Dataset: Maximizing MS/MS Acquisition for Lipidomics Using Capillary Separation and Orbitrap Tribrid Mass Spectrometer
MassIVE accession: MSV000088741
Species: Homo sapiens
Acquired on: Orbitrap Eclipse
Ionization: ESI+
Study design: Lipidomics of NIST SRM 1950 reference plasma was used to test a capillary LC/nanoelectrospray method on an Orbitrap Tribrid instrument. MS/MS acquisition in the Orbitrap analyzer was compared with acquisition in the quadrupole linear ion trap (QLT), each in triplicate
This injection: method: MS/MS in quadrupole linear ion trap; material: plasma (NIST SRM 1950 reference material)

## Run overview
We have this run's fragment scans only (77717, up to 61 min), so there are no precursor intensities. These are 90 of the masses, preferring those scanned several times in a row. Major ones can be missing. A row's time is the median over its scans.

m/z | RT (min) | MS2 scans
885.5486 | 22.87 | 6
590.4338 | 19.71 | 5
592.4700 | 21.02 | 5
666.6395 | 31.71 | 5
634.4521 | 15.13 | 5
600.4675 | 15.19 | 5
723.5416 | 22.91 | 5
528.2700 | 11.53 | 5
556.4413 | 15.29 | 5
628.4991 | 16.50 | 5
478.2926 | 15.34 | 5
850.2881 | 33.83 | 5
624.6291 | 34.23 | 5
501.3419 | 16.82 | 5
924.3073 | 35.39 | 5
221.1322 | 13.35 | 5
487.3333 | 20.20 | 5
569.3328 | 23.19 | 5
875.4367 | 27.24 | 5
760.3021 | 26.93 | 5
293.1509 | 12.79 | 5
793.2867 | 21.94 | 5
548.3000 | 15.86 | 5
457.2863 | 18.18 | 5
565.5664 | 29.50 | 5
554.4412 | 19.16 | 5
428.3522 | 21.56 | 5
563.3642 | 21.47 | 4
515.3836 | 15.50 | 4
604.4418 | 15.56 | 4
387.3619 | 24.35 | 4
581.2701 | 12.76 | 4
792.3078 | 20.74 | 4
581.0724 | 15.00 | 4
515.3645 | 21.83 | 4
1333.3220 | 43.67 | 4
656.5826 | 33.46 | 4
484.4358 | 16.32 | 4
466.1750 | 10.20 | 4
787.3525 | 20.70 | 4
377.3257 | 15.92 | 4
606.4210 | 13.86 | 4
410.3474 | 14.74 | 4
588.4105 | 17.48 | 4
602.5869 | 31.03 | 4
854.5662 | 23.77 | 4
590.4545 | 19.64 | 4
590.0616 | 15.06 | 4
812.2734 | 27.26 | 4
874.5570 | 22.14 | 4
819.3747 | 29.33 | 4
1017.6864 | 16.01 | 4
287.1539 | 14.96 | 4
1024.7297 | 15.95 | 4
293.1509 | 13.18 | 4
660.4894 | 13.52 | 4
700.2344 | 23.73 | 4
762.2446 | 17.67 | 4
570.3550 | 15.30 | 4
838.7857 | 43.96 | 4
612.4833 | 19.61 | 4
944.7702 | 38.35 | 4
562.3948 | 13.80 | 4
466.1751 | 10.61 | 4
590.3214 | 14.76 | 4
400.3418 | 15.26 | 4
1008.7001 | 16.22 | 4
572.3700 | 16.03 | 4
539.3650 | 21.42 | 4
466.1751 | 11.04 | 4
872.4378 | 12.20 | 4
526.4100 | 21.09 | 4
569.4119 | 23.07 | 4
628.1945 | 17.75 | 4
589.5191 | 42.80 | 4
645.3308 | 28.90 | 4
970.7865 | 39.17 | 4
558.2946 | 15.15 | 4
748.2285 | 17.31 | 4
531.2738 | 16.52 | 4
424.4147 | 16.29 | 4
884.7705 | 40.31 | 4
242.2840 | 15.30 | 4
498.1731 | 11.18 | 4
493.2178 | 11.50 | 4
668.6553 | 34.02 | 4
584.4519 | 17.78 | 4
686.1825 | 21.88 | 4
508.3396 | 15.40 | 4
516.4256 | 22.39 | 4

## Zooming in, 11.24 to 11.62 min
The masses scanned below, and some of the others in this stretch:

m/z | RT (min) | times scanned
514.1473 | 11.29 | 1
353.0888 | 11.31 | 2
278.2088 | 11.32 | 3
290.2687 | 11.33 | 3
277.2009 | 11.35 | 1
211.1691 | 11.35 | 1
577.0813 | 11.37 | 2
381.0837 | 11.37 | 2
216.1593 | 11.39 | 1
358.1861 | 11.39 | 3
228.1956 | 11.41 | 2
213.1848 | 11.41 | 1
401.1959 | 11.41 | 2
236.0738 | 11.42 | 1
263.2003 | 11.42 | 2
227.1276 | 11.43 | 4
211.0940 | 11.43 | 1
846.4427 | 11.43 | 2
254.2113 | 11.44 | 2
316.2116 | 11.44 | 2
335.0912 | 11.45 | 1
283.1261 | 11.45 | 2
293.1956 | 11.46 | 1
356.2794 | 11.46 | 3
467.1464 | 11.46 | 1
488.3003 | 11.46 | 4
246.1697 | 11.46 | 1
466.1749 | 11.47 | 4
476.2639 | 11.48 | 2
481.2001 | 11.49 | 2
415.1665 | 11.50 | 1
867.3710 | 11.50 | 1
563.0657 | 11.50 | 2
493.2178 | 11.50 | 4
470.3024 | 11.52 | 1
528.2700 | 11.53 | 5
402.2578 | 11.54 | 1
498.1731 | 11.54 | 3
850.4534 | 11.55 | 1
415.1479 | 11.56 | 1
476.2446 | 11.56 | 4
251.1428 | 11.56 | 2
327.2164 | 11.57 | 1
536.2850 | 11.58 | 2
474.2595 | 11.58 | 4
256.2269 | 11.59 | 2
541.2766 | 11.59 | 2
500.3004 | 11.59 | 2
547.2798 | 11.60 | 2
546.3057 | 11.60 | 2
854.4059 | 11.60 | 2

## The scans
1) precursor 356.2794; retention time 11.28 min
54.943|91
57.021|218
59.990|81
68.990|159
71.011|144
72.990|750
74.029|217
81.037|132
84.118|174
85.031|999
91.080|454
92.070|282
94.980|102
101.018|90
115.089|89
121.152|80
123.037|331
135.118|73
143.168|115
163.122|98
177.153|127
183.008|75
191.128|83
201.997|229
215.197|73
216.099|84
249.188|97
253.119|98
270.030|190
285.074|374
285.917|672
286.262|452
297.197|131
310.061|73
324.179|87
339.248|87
Best ion formula, uncertain: C20H38NO4+. Much of the strong signal is not assigned to this ion.

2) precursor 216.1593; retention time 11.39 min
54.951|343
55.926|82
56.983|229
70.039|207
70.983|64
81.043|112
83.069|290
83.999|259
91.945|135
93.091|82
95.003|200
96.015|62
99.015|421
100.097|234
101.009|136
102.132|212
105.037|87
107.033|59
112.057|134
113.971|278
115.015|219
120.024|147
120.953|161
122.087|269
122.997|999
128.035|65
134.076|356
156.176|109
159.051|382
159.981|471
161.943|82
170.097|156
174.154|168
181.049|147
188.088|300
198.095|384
Best ion formula, uncertain: C11H22NO3+. Much of the strong signal is not assigned to this ion.

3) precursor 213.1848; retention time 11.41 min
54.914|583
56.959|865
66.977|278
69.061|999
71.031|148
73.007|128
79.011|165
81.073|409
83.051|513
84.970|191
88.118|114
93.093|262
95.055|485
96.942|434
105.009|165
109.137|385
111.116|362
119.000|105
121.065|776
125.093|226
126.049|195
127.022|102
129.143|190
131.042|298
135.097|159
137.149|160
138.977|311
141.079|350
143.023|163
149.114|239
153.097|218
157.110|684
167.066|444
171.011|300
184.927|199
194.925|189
Best ion formula, uncertain: C13H25O2+. Much of the strong signal is not assigned to this ion.

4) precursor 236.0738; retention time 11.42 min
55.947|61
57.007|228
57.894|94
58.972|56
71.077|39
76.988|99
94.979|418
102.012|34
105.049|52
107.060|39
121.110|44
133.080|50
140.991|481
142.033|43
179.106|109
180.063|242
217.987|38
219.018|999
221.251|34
The ion is C12H14NO2S+. This scan alone may not settle the call. Much of the strong signal is not assigned to this ion.

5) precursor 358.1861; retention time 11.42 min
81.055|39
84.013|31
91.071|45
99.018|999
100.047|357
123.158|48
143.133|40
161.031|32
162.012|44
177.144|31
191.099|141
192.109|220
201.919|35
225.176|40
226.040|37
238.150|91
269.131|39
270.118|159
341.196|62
The ion is C17H28NO7+. This scan alone may not settle the call. Much of the strong signal is not assigned to this ion.

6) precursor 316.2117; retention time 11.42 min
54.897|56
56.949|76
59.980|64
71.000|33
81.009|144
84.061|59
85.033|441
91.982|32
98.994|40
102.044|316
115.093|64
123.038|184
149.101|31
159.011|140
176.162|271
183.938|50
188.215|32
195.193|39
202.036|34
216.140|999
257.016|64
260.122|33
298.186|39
The ion is C16H30NO5+. This scan alone may not settle the call.

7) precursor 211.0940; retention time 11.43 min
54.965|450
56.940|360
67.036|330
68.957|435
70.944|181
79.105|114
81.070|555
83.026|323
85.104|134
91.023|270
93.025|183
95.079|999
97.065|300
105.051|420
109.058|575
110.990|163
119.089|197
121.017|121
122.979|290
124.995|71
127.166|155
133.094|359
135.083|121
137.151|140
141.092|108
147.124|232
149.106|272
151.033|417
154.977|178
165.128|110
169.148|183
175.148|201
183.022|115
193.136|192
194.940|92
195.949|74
No formula scored well. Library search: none.

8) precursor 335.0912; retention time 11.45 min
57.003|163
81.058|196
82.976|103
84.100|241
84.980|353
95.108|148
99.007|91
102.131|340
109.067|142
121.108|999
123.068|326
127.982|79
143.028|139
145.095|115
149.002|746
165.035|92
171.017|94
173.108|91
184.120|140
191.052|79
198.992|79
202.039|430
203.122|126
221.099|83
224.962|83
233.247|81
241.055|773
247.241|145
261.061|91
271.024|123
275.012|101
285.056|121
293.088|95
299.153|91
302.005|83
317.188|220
No formula scored well. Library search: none.

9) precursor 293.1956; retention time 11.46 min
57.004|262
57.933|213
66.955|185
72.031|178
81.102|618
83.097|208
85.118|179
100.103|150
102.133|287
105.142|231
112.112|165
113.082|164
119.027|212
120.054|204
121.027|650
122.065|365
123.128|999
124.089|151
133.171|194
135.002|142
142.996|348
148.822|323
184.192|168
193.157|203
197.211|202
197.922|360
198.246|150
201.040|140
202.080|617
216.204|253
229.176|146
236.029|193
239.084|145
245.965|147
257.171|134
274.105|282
No formula scored well. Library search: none.

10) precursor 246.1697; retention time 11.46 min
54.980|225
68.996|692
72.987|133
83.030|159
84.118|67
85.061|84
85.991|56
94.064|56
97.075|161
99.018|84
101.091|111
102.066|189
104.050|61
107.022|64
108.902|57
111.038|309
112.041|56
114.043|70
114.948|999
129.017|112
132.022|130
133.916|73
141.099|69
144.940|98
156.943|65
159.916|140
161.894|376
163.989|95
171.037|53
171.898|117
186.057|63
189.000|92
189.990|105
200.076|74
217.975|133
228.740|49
Best ion formula, uncertain: C12H24NO4+. This scan alone may not settle the call. Much of the strong signal is not assigned to this ion.

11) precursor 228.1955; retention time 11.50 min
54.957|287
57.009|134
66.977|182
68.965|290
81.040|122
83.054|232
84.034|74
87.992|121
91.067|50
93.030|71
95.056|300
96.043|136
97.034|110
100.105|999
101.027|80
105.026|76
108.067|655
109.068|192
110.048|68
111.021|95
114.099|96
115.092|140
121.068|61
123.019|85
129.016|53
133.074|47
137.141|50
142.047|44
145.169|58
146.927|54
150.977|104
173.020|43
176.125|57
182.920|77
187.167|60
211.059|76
Best ion formula, uncertain: C13H26NO2+. Much of the strong signal is not assigned to this ion.

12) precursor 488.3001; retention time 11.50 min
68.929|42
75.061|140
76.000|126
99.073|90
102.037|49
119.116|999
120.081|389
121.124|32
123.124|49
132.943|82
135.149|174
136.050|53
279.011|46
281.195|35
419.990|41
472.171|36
Best ion formula, uncertain: C28H42NO6+. This scan alone may not settle the call. Much of the strong signal is not assigned to this ion.

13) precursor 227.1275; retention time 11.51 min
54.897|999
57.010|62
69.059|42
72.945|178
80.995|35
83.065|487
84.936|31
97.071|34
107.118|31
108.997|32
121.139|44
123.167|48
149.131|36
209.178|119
The ion is C12H19O4+. This scan alone may not settle the call. Much of the strong signal is not assigned to this ion.

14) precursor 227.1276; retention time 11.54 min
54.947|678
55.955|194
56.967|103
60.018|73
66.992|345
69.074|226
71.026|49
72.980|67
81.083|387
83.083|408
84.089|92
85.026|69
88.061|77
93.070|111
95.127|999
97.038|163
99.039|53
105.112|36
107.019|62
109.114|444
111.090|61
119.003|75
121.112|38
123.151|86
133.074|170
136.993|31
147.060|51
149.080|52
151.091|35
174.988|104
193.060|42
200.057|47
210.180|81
The ion is C12H19O4+. This scan alone may not settle the call. Much of the strong signal is not assigned to this ion.

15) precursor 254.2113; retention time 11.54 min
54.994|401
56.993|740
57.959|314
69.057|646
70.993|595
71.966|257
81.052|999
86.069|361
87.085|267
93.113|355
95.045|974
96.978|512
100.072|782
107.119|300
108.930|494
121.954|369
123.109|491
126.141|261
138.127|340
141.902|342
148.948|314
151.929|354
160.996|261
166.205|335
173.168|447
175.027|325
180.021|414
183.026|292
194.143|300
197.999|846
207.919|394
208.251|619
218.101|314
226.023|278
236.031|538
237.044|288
Best ion formula, uncertain: C15H28NO2+.

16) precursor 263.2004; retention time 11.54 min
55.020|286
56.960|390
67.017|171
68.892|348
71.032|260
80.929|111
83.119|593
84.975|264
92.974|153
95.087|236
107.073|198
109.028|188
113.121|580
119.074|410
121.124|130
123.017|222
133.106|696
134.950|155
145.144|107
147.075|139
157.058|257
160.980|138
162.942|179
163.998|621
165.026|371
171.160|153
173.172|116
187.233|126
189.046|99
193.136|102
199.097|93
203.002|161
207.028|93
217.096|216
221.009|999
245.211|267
No formula scored well. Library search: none.

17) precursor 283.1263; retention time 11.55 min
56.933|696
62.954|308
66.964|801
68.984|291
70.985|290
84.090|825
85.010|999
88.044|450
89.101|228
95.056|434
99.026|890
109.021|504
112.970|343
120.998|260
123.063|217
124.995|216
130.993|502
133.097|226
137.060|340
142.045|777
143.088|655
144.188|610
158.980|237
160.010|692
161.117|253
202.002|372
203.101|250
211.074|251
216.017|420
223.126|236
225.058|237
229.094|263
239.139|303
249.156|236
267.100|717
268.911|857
Precursor loses 3 H2O to 229.094. No formula scored well. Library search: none.

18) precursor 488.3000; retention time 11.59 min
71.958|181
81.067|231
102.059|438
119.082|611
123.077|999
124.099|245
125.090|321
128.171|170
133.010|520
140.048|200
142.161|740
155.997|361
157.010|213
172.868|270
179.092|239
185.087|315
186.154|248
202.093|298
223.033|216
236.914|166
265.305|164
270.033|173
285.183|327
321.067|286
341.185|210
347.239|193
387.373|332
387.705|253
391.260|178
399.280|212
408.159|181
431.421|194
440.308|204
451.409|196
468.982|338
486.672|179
Best ion formula, uncertain: C28H42NO6+. This scan alone may not settle the call.

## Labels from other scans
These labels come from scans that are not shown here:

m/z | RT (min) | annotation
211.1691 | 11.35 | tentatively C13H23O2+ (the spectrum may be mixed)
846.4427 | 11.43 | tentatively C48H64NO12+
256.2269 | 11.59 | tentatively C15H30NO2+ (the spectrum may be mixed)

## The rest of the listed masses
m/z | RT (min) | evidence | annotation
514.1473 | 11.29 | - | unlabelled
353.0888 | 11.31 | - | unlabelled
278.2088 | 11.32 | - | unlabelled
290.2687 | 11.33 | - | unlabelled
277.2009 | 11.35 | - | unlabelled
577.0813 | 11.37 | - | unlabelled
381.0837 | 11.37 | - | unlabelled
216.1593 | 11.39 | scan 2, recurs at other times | tentatively C11H22NO3+ (the spectrum may be mixed) (perhaps background, or a peak's tail)
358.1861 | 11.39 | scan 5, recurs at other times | probably C17H28NO7+ (the spectrum may be mixed) (perhaps background, or a peak's tail)
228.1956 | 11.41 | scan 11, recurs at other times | tentatively C13H26NO2+ (the spectrum may be mixed) (perhaps background, or a peak's tail)
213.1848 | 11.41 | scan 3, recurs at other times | tentatively C13H25O2+ (the spectrum may be mixed) (perhaps background, or a peak's tail)
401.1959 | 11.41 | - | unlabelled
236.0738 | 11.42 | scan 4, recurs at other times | probably C12H14NO2S+ (the spectrum may be mixed) (perhaps background, or a peak's tail)
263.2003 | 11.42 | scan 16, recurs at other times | unlabelled (perhaps background, or a peak's tail)
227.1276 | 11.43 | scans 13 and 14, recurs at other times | probably C12H19O4+ (the spectrum may be mixed) (perhaps background, or a peak's tail)
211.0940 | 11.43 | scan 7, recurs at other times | unlabelled (perhaps background, or a peak's tail)
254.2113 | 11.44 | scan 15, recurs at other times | tentatively C15H28NO2+ (perhaps background, or a peak's tail)
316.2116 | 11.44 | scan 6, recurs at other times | probably C16H30NO5+ (perhaps background, or a peak's tail)
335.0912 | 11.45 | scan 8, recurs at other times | unlabelled (perhaps background, or a peak's tail)
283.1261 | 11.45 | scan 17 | unlabelled
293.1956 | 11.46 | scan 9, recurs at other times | unlabelled (perhaps background, or a peak's tail)
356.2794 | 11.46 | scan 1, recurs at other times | tentatively C20H38NO4+ (the spectrum may be mixed) (perhaps background, or a peak's tail)
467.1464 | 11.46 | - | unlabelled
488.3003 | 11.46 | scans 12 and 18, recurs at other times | tentatively C28H42NO6+ (the spectrum may be mixed) (perhaps background, or a peak's tail)
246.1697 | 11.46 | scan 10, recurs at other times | tentatively C12H24NO4+ (the spectrum may be mixed) (perhaps background, or a peak's tail)
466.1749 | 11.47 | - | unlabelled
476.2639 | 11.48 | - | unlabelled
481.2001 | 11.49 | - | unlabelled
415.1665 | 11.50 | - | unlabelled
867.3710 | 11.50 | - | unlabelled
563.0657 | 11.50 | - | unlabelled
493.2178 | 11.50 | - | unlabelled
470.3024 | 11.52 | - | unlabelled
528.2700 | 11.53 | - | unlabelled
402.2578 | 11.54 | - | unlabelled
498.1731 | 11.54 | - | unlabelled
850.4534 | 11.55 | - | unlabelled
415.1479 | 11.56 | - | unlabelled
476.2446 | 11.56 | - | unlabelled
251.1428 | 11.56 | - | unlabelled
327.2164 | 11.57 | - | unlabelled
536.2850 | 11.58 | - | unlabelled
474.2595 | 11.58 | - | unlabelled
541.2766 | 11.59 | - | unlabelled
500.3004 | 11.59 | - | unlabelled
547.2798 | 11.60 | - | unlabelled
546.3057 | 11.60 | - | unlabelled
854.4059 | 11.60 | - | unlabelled